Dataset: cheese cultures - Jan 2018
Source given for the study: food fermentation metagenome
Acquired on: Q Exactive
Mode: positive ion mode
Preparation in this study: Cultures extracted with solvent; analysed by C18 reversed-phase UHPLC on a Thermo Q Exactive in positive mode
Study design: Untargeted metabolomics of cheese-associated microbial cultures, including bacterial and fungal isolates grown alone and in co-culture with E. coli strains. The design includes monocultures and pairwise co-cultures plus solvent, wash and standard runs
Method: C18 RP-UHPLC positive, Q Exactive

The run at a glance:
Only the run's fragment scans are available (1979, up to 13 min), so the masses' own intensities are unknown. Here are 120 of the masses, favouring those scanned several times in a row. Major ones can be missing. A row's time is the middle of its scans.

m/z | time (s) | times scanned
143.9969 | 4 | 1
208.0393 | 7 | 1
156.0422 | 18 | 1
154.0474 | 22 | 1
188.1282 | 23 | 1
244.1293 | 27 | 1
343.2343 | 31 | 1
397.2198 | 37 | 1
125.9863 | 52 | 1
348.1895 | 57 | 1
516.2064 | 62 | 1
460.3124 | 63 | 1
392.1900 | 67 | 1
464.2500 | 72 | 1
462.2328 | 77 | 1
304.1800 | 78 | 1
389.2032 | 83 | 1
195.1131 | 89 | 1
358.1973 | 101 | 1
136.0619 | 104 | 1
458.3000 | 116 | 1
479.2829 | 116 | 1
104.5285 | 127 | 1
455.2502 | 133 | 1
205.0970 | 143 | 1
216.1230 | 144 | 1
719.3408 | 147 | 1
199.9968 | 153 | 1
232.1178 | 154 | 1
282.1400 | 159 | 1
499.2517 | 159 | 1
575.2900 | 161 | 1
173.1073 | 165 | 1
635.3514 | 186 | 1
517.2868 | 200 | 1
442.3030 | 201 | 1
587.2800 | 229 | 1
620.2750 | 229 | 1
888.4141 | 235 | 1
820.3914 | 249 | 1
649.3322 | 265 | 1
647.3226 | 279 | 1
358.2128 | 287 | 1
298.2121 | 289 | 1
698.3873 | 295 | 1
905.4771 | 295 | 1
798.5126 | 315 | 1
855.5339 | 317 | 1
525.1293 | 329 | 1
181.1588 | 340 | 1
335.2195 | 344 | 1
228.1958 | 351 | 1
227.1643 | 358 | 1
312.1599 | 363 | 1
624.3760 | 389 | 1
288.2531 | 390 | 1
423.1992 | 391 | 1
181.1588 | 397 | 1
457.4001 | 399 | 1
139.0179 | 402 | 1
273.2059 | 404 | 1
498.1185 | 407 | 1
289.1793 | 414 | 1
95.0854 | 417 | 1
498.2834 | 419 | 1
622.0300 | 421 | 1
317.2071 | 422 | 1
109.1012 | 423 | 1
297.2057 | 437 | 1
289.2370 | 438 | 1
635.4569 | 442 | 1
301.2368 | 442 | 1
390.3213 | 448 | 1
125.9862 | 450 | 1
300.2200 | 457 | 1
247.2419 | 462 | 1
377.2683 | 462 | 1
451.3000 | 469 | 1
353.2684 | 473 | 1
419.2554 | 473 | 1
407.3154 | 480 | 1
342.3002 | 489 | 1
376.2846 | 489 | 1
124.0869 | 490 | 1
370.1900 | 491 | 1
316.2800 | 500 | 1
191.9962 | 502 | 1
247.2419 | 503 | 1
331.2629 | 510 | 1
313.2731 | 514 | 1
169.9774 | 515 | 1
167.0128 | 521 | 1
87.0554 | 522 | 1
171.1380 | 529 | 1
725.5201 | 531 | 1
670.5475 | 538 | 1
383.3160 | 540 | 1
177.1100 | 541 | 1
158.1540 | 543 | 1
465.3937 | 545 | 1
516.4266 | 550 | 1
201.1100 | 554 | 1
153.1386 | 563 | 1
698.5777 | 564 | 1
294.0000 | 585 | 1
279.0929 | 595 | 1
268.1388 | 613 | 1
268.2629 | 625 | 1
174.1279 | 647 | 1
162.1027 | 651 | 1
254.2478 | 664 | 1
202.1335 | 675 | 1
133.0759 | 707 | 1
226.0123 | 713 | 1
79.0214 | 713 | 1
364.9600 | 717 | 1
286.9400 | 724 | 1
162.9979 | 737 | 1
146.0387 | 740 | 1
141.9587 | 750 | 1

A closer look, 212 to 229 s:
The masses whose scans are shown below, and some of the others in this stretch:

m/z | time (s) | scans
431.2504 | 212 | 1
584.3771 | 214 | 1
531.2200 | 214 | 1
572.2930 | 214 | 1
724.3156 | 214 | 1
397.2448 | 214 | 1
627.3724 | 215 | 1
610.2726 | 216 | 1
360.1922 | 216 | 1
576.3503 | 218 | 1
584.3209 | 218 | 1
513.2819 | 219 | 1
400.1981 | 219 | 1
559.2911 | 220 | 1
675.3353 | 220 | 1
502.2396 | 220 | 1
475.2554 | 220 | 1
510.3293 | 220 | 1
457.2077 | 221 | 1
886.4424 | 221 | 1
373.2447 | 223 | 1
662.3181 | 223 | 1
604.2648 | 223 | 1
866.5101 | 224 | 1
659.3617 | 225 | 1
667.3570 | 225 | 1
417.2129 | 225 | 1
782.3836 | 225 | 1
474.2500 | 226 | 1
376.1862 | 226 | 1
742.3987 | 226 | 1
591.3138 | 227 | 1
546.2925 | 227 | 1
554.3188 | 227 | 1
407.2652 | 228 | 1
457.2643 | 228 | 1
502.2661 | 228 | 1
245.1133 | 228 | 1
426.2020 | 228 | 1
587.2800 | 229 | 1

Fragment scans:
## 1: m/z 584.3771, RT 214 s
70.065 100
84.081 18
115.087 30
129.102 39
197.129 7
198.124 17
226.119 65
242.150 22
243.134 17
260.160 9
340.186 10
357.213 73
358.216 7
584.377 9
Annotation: Likely formula C27H49N7O7 ([M+H]+, ion C27H50N7O7+). (p = 1.00).
Peak assignments: 584.377: C27H50N7O7+ (precursor) | 357.213: C16H29N4O5+ | 340.186: C16H26N3O5+ | 260.160: C11H22N3O4+ | 243.134: C11H19N2O4+ | 242.150: C11H20N3O3+ | 226.119: C10H16N3O3+ | 198.124: C9H16N3O2+ | 197.129: C10H17N2O2+ | 129.102: C6H13N2O+ | 115.087: C5H11N2O+ | 84.081: C5H10N+ | 70.065: C4H8N+
Possible structures for C27H49N7O7 [M+H]+ (probability): CC(C)CC(NC(=O)C(CCC(N)=O)NC(=O)C1CCCN1C(=O)C(NC(=O)C(N)CCCCN)C(C)C)C(=O)O (in silico): 0.09 | CCC(C)C(NC(=O)C(CCC(N)=O)NC(=O)C1CCCN1C(=O)C(NC(=O)C(N)CCCCN)C(C)C)C(=O)O (in silico): 0.03 | something else: 0.88

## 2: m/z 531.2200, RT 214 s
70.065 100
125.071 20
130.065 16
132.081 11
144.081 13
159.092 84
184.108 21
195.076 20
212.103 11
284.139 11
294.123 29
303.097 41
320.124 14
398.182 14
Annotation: Likely formula C24H30N6O8 ([M+H]+, ion C24H31N6O8+). (p = 1.00). Class: Polypeptides.
Peak assignments: 320.124: C15H18N3O5+ | 303.097: C15H15N2O5+ | 294.123: C17H16N3O2+ | 284.139: C16H18N3O2+ | 212.103: C9H14N3O3+ | 195.076: C9H11N2O3+ | 184.108: C8H14N3O2+ | 159.092: C10H11N2+ | 144.081: C10H10N+ | 132.081: C9H10N+ | 130.065: C9H8N+ | 125.071: C6H9N2O+ | 70.065: C4H8N+
Possible structures for C24H30N6O8 [M+H]+ (probability): NC(=O)CC(N)C(=O)N1CCCC1C(=O)NC(Cc1c[nH]c2ccccc12)C(=O)NC(CC(=O)O)C(=O)O (in silico): 0.22 | something else: 0.78

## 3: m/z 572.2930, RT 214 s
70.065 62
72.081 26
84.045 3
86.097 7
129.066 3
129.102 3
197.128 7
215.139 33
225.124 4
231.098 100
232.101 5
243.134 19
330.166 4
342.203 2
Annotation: Likely formula C25H41N5O10 ([M+H]+, ion C25H42N5O10+). (p = 0.99).
Peak assignments: 330.166: C14H24N3O6+ | 243.134: C11H19N2O4+ | 231.098: C9H15N2O5+ | 215.139: C10H19N2O3+ | 197.128: C10H17N2O2+ | 86.097: C5H12N+ | 72.081: C4H10N+ | 70.065: C4H8N+
Possible structures for C25H41N5O10 [M+H]+ (probability): CCC(C)C(NC(=O)C(N)CCC(=O)O)C(=O)NC(C(=O)N1CCCC1C(=O)NC(CC(=O)O)C(=O)O)C(C)C (in silico): 0.06 | CC(C)CC(NC(=O)C(N)CCC(=O)O)C(=O)NC(C(=O)N1CCCC1C(=O)NC(CC(=O)O)C(=O)O)C(C)C (in silico): 0.04 | something else: 0.90

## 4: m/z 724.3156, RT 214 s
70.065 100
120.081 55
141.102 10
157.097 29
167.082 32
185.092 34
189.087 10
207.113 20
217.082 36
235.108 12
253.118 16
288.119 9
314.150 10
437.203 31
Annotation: Likely formula C31H45N7O13 ([M+H]+, ion C31H46N7O13+). (p = 0.93). Class: Polypeptides.
Peak assignments: 314.150: C17H20N3O3+ | 288.119: C11H18N3O6+ | 253.118: C12H17N2O4+ | 235.108: C12H15N2O3+ | 217.082: C8H13N2O5+ | 207.113: C11H15N2O2+ | 189.087: C7H13N2O4+ | 185.092: C8H13N2O3+ | 167.082: C8H11N2O2+ | 157.097: C7H13N2O2+ | 141.102: C7H13N2O+ | 120.081: C8H10N+ | 70.065: C4H8N+
Possible structures for C31H45N7O13 [M+H]+ (probability): CC(NC(=O)C(CC(=O)O)NC(=O)C(N)C(C)O)C(=O)N1CCCC1C(=O)NC(CO)C(=O)NC(Cc1ccccc1)C(=O)NC(CO)C(=O)O (in silico): 0.20 | something else: 0.80

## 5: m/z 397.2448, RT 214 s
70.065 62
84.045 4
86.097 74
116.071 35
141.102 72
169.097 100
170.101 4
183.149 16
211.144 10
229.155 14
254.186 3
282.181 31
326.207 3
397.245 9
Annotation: Likely formula C19H32N4O5 ([M+H]+, ion C19H33N4O5+). (p = 1.00). Class: Polypeptides.
Peak assignments: 397.245: C19H33N4O5+ (precursor) | 282.181: C14H24N3O3+ | 229.155: C11H21N2O3+ | 211.144: C11H19N2O2+ | 183.149: C10H19N2O+ | 169.097: C8H13N2O2+ | 141.102: C7H13N2O+ | 116.071: C5H10NO2+ | 86.097: C5H12N+ | 70.065: C4H8N+
Possible structures for C19H32N4O5 [M+H]+ (probability): CC(C)CC(NC(=O)C1CCCN1C(=O)C(C)N)C(=O)N1CCCC1C(=O)O (in silico): 0.09 | CCC(C)C(NC(=O)C1CCCN1C(=O)C(C)N)C(=O)N1CCCC1C(=O)O (in silico): 0.06 | something else: 0.85

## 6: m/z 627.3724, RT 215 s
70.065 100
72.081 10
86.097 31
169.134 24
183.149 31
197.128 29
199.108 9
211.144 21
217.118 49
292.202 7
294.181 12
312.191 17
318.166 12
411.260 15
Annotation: Tentatively CCC(C)C(NC(=O)C1CCCN1C(=O)C(N)C(C)C)C(=O)NC(C(=O)N1CCCC1C(=O)NC(C(=O)O)C(C)O)C(C)O or a related isomer (C29H50N6O9, [M+H]+). (p = 0.52). Class: Polypeptides.
Peak assignments: 318.166: C13H24N3O6+ | 312.191: C15H26N3O4+ | 294.181: C15H24N3O3+ | 292.202: C16H26N3O2+ | 217.118: C9H17N2O4+ | 211.144: C11H19N2O2+ | 199.108: C9H15N2O3+ | 197.128: C10H17N2O2+ | 183.149: C10H19N2O+ | 169.134: C9H17N2O+ | 86.097: C5H12N+ | 72.081: C4H10N+ | 70.065: C4H8N+
Possible structures for C29H50N6O9 [M+H]+ (probability): CCC(C)C(NC(=O)C1CCCN1C(=O)C(N)C(C)C)C(=O)NC(C(=O)N1CCCC1C(=O)NC(C(=O)O)C(C)O)C(C)O: 0.12 | CC(C)CC(NC(=O)C1CCCN1C(=O)C(N)C(C)C)C(=O)NC(C(=O)N1CCCC1C(=O)NC(C(=O)O)C(C)O)C(C)O (in silico): 0.03 | something else: 0.85

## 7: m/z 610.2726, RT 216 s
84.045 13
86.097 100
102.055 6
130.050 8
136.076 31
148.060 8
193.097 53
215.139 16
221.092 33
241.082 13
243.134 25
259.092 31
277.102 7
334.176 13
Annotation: Small ions: 136.076 C8H10NO+, 130.050 C5H8NO3+, 102.055 C4H8NO2+, 86.097 C5H12N+, 84.045 C4H6NO+. Often a marker: 136.076 (tyrosine immonium), 86.097 (leucine or isoleucine immonium); isomers are possible.

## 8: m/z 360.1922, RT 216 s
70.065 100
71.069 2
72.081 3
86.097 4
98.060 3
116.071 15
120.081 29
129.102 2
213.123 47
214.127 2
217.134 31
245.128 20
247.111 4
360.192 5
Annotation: Likely Phe-Pro-Pro, NC(Cc1ccccc1)C(=O)N1CCCC1C(=O)N1CCCC1C(=O)O or a close isomer (C19H25N3O4, [M+H]+). (p = 0.74). Class: Polypeptides.
Peak assignments: 360.192: C19H26N3O4+ (precursor) | 247.111: C18H15O+ | 245.128: C14H17N2O2+ | 217.134: C13H17N2O+ | 213.123: C10H17N2O3+ | 120.081: C8H10N+ | 116.071: C5H10NO2+ | 70.065: C4H8N+

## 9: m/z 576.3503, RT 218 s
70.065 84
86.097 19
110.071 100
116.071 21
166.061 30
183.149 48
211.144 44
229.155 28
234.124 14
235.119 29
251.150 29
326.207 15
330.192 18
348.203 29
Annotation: Likely formula C28H45N7O6 ([M+H]+, ion C28H46N7O6+). (p = 0.94). Class: Polypeptides.
Peak assignments: 348.203: C17H26N5O3+ | 326.207: C16H28N3O4+ | 251.150: C12H19N4O2+ | 235.119: C11H15N4O2+ | 234.124: C12H16N3O2+ | 229.155: C11H21N2O3+ | 211.144: C11H19N2O2+ | 183.149: C10H19N2O+ | 166.061: C7H8N3O2+ | 116.071: C5H10NO2+ | 110.071: C5H8N3+ | 86.097: C5H12N+ | 70.065: C4H8N+

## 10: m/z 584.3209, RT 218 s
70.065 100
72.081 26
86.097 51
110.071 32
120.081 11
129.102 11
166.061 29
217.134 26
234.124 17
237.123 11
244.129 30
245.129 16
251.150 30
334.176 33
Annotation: Small ions: 129.102 C6H13N2O+, 120.081 C8H10N+, 110.071 C5H8N3+, 86.097 C5H12N+, 72.081 C4H10N+, 70.065 C4H8N+. Often a marker: 110.071 (histidine immonium), 86.097 (leucine or isoleucine immonium), 70.065 (proline immonium); isomers are possible.

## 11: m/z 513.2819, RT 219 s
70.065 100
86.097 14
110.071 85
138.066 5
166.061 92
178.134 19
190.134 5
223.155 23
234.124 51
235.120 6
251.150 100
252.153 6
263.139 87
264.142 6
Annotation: Likely formula C26H36N6O5 ([M+H]+, ion C26H37N6O5+). (p = 0.98). Class: Polypeptides.
Peak assignments: 263.139: C14H19N2O3+ | 251.150: C12H19N4O2+ | 234.124: C12H16N3O2+ | 223.155: C11H19N4O+ | 190.134: C11H16N3+ | 178.134: C10H16N3+ | 166.061: C7H8N3O2+ | 138.066: C6H8N3O+ | 110.071: C5H8N3+ | 86.097: C5H12N+ | 70.065: C4H8N+
Possible structures for C26H36N6O5 [M+H]+ (probability): Angiotensin I/II (5-8), CCC(C)C(N)C(=O)NC(Cc1cnc[nH]1)C(=O)N1CCCC1C(=O)NC(Cc1ccccc1)C(=O)O: 0.34 | CC(C)CC(N)C(=O)NC(Cc1cnc[nH]1)C(=O)N1CCCC1C(=O)NC(Cc1ccccc1)C(=O)O (in silico): 0.11 | something else: 0.55

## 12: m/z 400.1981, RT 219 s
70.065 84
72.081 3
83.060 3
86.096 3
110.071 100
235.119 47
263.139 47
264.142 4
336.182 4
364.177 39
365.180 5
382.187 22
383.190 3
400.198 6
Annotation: Tentatively NC(Cc1cnc[nH]1)C(=O)N1CCCC1C(=O)NC(Cc1ccccc1)C(=O)O or a related isomer (C20H25N5O4, [M+H]+). (p = 0.53). Class: Polypeptides.
Peak assignments: 400.198: C20H26N5O4+ (precursor) | 382.187: C20H24N5O3+ (loss of H2O) | 364.177: C20H22N5O2+ (loss of 2 H2O) | 263.139: C14H19N2O3+ | 235.119: C11H15N4O2+ | 110.071: C5H8N3+ | 70.065: C4H8N+
Possible structures for C20H25N5O4 [M+H]+ (probability): NC(Cc1cnc[nH]1)C(=O)N1CCCC1C(=O)NC(Cc1ccccc1)C(=O)O: 0.45 | something else: 0.55

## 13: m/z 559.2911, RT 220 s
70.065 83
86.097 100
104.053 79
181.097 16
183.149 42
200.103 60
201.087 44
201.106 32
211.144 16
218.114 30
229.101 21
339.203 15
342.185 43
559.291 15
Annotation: Likely formula C24H42N6O7S ([M+H]+, ion C24H43N6O7S+). (p = 0.98). Class: Polypeptides.
Peak assignments: 559.291: C24H43N6O7S+ (precursor) | 342.185: C16H28N3O3S+ | 339.203: C16H27N4O4+ | 218.114: C8H16N3O4+ | 211.144: C11H19N2O2+ | 201.106: C9H17N2OS+ | 201.087: C8H13N2O4+ | 200.103: C8H14N3O3+ | 183.149: C10H19N2O+ | 181.097: C9H13N2O2+ | 104.053: C4H10NS+ | 86.097: C5H12N+ | 70.065: C4H8N+
Possible structures for C24H42N6O7S [M+H]+ (probability): CCC(C)C(NC(=O)C1CCCN1C(=O)C(N)CCSC)C(=O)NC(CCC(N)=O)C(=O)NC(C)C(=O)O: 0.29 | CSCCC(N)C(=O)N1CCCC1C(=O)NC(CC(C)C)C(=O)NC(CCC(N)=O)C(=O)NC(C)C(=O)O (in silico): 0.05 | something else: 0.66

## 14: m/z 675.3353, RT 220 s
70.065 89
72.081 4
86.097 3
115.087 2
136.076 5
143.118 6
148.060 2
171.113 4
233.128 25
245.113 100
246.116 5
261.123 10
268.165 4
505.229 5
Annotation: Likely formula C32H46N6O10 ([M+H]+, ion C32H47N6O10+). (p = 0.91).
Peak assignments: 505.229: C24H33N4O8+ | 268.165: C13H22N3O3+ | 261.123: C14H17N2O3+ | 245.113: C10H17N2O5+ | 233.128: C13H17N2O2+ | 171.113: C8H15N2O2+ | 143.118: C7H15N2O+ | 136.076: C8H10NO+ | 72.081: C4H10N+ | 70.065: C4H8N+

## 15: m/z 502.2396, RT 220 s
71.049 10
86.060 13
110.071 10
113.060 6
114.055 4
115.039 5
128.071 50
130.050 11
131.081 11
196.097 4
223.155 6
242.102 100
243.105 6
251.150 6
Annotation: Candidate ion formulas, none certain: C22H36N3O10+, score 0.34. Small ions: 131.081 C5H11N2O2+, 130.050 C5H8NO3+, 128.071 C6H10NO2+, 115.039 C5H7O3+, 113.060 C6H9O2+, 110.071 C5H8N3+, 86.060 C4H8NO+, 71.049 C4H7O+.

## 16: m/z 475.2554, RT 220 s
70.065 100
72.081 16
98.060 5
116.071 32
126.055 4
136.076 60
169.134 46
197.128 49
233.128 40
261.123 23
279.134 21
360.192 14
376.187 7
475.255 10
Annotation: Likely formula C24H34N4O6 ([M+H]+, ion C24H35N4O6+). (p = 1.00).
Peak assignments: 475.255: C24H35N4O6+ (precursor) | 376.187: C19H26N3O5+ (loss of C5H9NO) | 360.192: C19H26N3O4+ | 279.134: C14H19N2O4+ | 261.123: C14H17N2O3+ | 233.128: C13H17N2O2+ | 197.128: C10H17N2O2+ | 169.134: C9H17N2O+ | 136.076: C8H10NO+ | 126.055: C6H8NO2+ | 116.071: C5H10NO2+ | 98.060: C5H8NO+ | 72.081: C4H10N+ | 70.065: C4H8N+
Possible structures for C24H34N4O6 [M+H]+ (probability): CC(C)C(N)C(=O)N1CCCC1C(=O)NC(Cc1ccc(O)cc1)C(=O)N1CCCC1C(=O)O (in silico): 0.22 | something else: 0.78

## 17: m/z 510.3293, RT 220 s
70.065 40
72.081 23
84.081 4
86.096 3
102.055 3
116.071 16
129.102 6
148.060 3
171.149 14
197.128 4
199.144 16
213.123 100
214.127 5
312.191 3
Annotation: Tentatively CC(C)C(N)C(=O)NC(C(=O)NC(C(=O)N1CCCC1C(=O)N1CCCC1C(=O)O)C(C)C)C(C)C or a related isomer (C25H43N5O6, [M+H]+). (p = 0.65). Class: Polypeptides.
Peak assignments: 213.123: C10H17N2O3+ | 199.144: C10H19N2O2+ | 171.149: C9H19N2O+ | 129.102: C6H13N2O+ | 116.071: C5H10NO2+ | 72.081: C4H10N+ | 70.065: C4H8N+

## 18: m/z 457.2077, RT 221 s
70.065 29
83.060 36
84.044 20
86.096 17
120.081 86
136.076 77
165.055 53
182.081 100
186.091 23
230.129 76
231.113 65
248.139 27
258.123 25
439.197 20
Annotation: Likely Gln-Phe-Tyr, NC(=O)CCC(N)C(=O)NC(Cc1ccccc1)C(=O)NC(Cc1ccc(O)cc1)C(=O)O or a close isomer (C23H28N4O6, [M+H]+). (p = 0.74).
Peak assignments: 439.197: C23H27N4O5+ (loss of H2O) | 258.123: C14H16N3O2+ | 248.139: C13H18N3O2+ | 231.113: C13H15N2O2+ | 230.129: C13H16N3O+ | 186.091: C12H12NO+ | 182.081: C9H12NO3+ | 165.055: C9H9O3+ | 136.076: C8H10NO+ | 120.081: C8H10N+ | 86.096: C5H12N+ | 84.044: C4H6NO+ | 83.060: C4H7N2+ | 70.065: C4H8N+

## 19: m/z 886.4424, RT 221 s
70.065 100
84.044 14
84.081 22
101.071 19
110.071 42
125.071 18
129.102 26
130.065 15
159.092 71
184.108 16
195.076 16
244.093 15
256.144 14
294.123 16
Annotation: Small ions: 159.092 C10H11N2+, 130.065 C9H8N+, 129.102 C6H13N2O+, 125.071 C6H9N2O+, 110.071 C5H8N3+, 101.071 C4H9N2O+, 84.081 C5H10N+, 84.044 C4H6NO+, 70.065 C4H8N+. Often a marker: 159.092 (tryptophan immonium), 110.071 (histidine immonium), 84.081 (lysine or pipecolate immonium); isomers are possible.

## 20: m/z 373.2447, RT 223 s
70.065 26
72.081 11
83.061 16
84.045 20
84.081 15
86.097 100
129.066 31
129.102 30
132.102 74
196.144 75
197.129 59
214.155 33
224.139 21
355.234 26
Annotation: Likely formula C17H32N4O5 ([M+H]+, ion C17H33N4O5+). (p = 0.98).
Peak assignments: 355.234: C17H31N4O4+ (loss of H2O) | 224.139: C11H18N3O2+ | 214.155: C10H20N3O2+ | 197.129: C10H17N2O2+ | 196.144: C10H18N3O+ | 132.102: C6H14NO2+ | 129.102: C6H13N2O+ | 129.066: C5H9N2O2+ | 86.097: C5H12N+ | 84.081: C5H10N+ | 84.045: C4H6NO+ | 83.061: C4H7N2+ | 72.081: C4H10N+ | 70.065: C4H8N+
Possible structures for C17H32N4O5 [M+H]+ (probability): Gln-Ile-Leu, CCC(C)C(NC(=O)C(N)CCC(N)=O)C(=O)NC(CC(C)C)C(=O)O: 0.08 | Gln-Leu-Ile, CCC(C)C(NC(=O)C(CC(C)C)NC(=O)C(N)CCC(N)=O)C(=O)O: 0.05 | Gln-Leu-Leu, CC(C)CC(NC(=O)C(CC(C)C)NC(=O)C(N)CCC(N)=O)C(=O)O: 0.05 | something else: 0.82

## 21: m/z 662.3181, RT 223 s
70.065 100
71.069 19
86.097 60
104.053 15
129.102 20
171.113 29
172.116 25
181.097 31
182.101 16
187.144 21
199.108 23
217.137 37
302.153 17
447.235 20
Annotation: Small ions: 171.113 C8H15N2O2+, 129.102 C6H13N2O+, 86.097 C5H12N+, 70.065 C4H8N+. Often a marker: 86.097 (leucine or isoleucine immonium), 70.065 (proline immonium); isomers are possible.

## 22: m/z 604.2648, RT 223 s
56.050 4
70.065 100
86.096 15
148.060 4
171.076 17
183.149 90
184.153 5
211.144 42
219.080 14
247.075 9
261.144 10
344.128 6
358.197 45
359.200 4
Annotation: Candidate ion formulas, none certain: C33H38N3O8+, score 0.12. Small ions: 171.076 C7H11N2O3+, 86.096 C5H12N+, 70.065 C4H8N+. Often a marker: 70.065 (proline immonium); isomers are possible.

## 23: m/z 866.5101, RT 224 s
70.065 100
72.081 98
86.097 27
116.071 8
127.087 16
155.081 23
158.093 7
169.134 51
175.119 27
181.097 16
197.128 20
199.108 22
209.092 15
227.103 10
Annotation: Ion formula C39H68N11O11+; adduct and structure open. (p = 0.94). Class: Polypeptides.
Peak assignments: 227.103: C10H15N2O4+ | 209.092: C10H13N2O3+ | 199.108: C9H15N2O3+ | 197.128: C10H17N2O2+ | 181.097: C9H13N2O2+ | 175.119: C6H15N4O2+ | 169.134: C9H17N2O+ | 158.093: C6H12N3O2+ | 155.081: C7H11N2O2+ | 127.087: C6H11N2O+ | 116.071: C5H10NO2+ | 86.097: C5H12N+ | 72.081: C4H10N+ | 70.065: C4H8N+

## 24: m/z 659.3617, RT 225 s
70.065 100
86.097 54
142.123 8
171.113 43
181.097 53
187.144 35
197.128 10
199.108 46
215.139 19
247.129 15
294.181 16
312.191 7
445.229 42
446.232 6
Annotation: Candidate ion formulas, none certain: C29H51N6O11+, score 0.15. Small ions: 171.113 C8H15N2O2+, 142.123 C8H16NO+, 86.097 C5H12N+, 70.065 C4H8N+. Often a marker: 86.097 (leucine or isoleucine immonium), 70.065 (proline immonium); isomers are possible.

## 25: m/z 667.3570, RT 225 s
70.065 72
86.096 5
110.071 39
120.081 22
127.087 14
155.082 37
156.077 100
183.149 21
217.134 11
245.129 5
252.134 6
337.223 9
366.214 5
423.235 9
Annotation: Likely formula C33H46N8O7 ([M+H]+, ion C33H47N8O7+). (p = 0.99). Class: Polypeptides.
Peak assignments: 423.235: C19H31N6O5+ | 366.214: C17H28N5O4+ | 252.134: C12H18N3O3+ | 245.129: C14H17N2O2+ | 217.134: C13H17N2O+ | 183.149: C10H19N2O+ | 156.077: C6H10N3O2+ | 155.082: C7H11N2O2+ | 127.087: C6H11N2O+ | 120.081: C8H10N+ | 110.071: C5H8N3+ | 86.096: C5H12N+ | 70.065: C4H8N+

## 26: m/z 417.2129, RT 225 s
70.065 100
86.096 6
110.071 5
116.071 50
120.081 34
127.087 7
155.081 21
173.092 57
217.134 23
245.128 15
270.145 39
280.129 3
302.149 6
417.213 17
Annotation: Likely NC(Cc1ccccc1)C(=O)N1CCCC1C(=O)NCC(=O)N1CCCC1C(=O)O or a close isomer (C21H28N4O5, [M+H]+). (p = 0.72). Class: Polypeptides.
Peak assignments: 417.213: C21H29N4O5+ (precursor) | 302.149: C16H20N3O3+ | 270.145: C12H20N3O4+ | 245.128: C14H17N2O2+ | 217.134: C13H17N2O+ | 173.092: C7H13N2O3+ | 155.081: C7H11N2O2+ | 127.087: C6H11N2O+ | 120.081: C8H10N+ | 116.071: C5H10NO2+ | 110.071: C5H8N3+ | 86.096: C5H12N+ | 70.065: C4H8N+

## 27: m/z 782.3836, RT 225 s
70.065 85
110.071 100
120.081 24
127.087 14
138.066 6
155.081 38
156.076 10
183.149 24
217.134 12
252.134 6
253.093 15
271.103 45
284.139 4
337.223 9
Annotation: Likely formula C37H51N9O10 ([M+H]+, ion C37H52N9O10+). (p = 0.96). Class: Polypeptides.
Peak assignments: 284.139: C16H18N3O2+ | 253.093: C10H13N4O4+ | 252.134: C12H18N3O3+ | 217.134: C13H17N2O+ | 183.149: C10H19N2O+ | 156.076: C6H10N3O2+ | 155.081: C7H11N2O2+ | 138.066: C6H8N3O+ | 127.087: C6H11N2O+ | 120.081: C8H10N+ | 110.071: C5H8N3+ | 70.065: C4H8N+

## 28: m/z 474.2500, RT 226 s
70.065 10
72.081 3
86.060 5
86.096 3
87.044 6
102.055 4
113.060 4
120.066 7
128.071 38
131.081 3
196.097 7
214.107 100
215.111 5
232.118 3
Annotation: Candidate ion formulas, none certain: C26H36NO7+, score 0.13. Small ions: 128.071 C6H10NO2+, 120.066 C4H10NO3+, 87.044 C4H7O2+, 86.060 C4H8NO+, 70.065 C4H8N+.

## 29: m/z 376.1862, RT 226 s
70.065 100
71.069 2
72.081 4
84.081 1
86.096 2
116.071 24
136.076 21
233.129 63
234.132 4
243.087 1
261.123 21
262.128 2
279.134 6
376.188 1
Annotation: Likely formula C19H25N3O5 ([M+H]+, ion C19H26N3O5+). (p = 1.00).
Peak assignments: 376.188: C19H26N3O5+ (precursor) | 279.134: C14H19N2O4+ (loss of C5H7NO) | 261.123: C14H17N2O3+ | 233.129: C13H17N2O2+ | 136.076: C8H10NO+ | 116.071: C5H10NO2+ | 70.065: C4H8N+
Possible structures for C19H25N3O5 [M+H]+ (probability): Pro-Tyr-Pro, O=C(NC(Cc1ccc(O)cc1)C(=O)N1CCCC1C(=O)O)C1CCCN1: 0.46 | Tyr-Pro-Pro, NC(Cc1ccc(O)cc1)C(=O)N1CCCC1C(=O)N1CCCC1C(=O)O: 0.06 | something else: 0.48

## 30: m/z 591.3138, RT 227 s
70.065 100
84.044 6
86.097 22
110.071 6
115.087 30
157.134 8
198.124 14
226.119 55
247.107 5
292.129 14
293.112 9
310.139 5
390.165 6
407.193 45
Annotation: Likely formula C28H42N6O8 ([M+H]+, ion C28H43N6O8+). (p = 1.00). Class: Polypeptides.
Peak assignments: 407.193: C19H27N4O6+ | 390.165: C19H24N3O6+ | 310.139: C14H20N3O5+ | 292.129: C14H18N3O4+ | 247.107: C13H15N2O3+ | 226.119: C10H16N3O3+ | 198.124: C9H16N3O2+ | 157.134: C8H17N2O+ | 115.087: C5H11N2O+ | 110.071: C5H8N3+ | 86.097: C5H12N+ | 84.044: C4H6NO+ | 70.065: C4H8N+
Possible structures for C28H42N6O8 [M+H]+ (probability): CCC(C)C(NC(=O)C(C)N)C(=O)N1CCCC1C(=O)NC(CCC(N)=O)C(=O)NC(Cc1ccc(O)cc1)C(=O)O (in silico): 0.09 | CC(C)CC(NC(=O)C(C)N)C(=O)N1CCCC1C(=O)NC(CCC(N)=O)C(=O)NC(Cc1ccc(O)cc1)C(=O)O (in silico): 0.03 | something else: 0.88

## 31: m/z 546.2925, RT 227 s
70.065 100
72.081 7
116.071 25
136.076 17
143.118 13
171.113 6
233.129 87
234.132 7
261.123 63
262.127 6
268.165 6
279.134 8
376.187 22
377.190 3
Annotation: Tentatively CC(N)C(=O)NC(C(=O)N1CCCC1C(=O)NC(Cc1ccc(O)cc1)C(=O)N1CCCC1C(=O)O)C(C)C or a related isomer (C27H39N5O7, [M+H]+). (p = 0.57). Class: Polypeptides.
Peak assignments: 376.187: C19H26N3O5+ | 279.134: C14H19N2O4+ | 268.165: C13H22N3O3+ | 261.123: C14H17N2O3+ | 233.129: C13H17N2O2+ | 171.113: C8H15N2O2+ | 143.118: C7H15N2O+ | 136.076: C8H10NO+ | 116.071: C5H10NO2+ | 72.081: C4H10N+ | 70.065: C4H8N+

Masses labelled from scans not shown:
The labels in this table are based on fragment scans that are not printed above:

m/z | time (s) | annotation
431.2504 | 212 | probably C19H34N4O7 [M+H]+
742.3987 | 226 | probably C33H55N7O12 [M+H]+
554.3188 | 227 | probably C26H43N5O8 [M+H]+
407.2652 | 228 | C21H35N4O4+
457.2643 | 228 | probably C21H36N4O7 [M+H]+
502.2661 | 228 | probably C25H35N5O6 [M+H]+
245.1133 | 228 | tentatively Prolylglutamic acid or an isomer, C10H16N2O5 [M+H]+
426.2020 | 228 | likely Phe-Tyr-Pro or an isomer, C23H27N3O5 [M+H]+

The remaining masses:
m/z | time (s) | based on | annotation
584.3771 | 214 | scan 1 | probably C27H49N7O7 [M+H]+
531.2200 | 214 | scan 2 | probably C24H30N6O8 [M+H]+
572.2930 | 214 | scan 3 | probably C25H41N5O10 [M+H]+
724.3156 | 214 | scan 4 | probably C31H45N7O13 [M+H]+
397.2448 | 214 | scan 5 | probably C19H32N4O5 [M+H]+
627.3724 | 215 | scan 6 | tentatively CCC(C)C(NC(=O)C1CCCN1C(=O)C(N)C(C)C)C(=O)NC(C(=O)N1CCCC1C(=O)NC(C(=O)O)C(C)O)C(C)O or an isomer, C29H50N6O9 [M+H]+
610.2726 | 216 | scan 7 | unknown
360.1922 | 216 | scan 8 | likely Phe-Pro-Pro or an isomer, C19H25N3O4 [M+H]+
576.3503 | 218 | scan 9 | probably C28H45N7O6 [M+H]+
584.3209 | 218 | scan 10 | unknown
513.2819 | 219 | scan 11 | probably C26H36N6O5 [M+H]+
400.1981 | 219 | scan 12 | tentatively NC(Cc1cnc[nH]1)C(=O)N1CCCC1C(=O)NC(Cc1ccccc1)C(=O)O or an isomer, C20H25N5O4 [M+H]+
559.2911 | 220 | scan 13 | probably C24H42N6O7S [M+H]+
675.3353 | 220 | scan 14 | probably C32H46N6O10 [M+H]+
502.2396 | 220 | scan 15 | unknown
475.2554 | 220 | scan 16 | probably C24H34N4O6 [M+H]+
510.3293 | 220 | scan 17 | tentatively CC(C)C(N)C(=O)NC(C(=O)NC(C(=O)N1CCCC1C(=O)N1CCCC1C(=O)O)C(C)C)C(C)C or an isomer, C25H43N5O6 [M+H]+
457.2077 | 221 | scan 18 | likely Gln-Phe-Tyr or an isomer, C23H28N4O6 [M+H]+
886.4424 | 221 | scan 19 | unknown
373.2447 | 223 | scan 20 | probably C17H32N4O5 [M+H]+
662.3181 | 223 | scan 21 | unknown
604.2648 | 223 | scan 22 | unknown
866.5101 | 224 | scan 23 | C39H68N11O11+
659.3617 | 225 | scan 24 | unknown
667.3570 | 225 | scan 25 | probably C33H46N8O7 [M+H]+
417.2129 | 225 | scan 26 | likely NC(Cc1ccccc1)C(=O)N1CCCC1C(=O)NCC(=O)N1CCCC1C(=O)O or an isomer, C21H28N4O5 [M+H]+
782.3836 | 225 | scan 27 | probably C37H51N9O10 [M+H]+
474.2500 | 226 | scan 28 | unknown
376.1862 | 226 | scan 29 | probably C19H25N3O5 [M+H]+
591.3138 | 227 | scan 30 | probably C28H42N6O8 [M+H]+
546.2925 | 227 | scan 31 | tentatively CC(N)C(=O)NC(C(=O)N1CCCC1C(=O)NC(Cc1ccc(O)cc1)C(=O)N1CCCC1C(=O)O)C(C)C or an isomer, C27H39N5O7 [M+H]+
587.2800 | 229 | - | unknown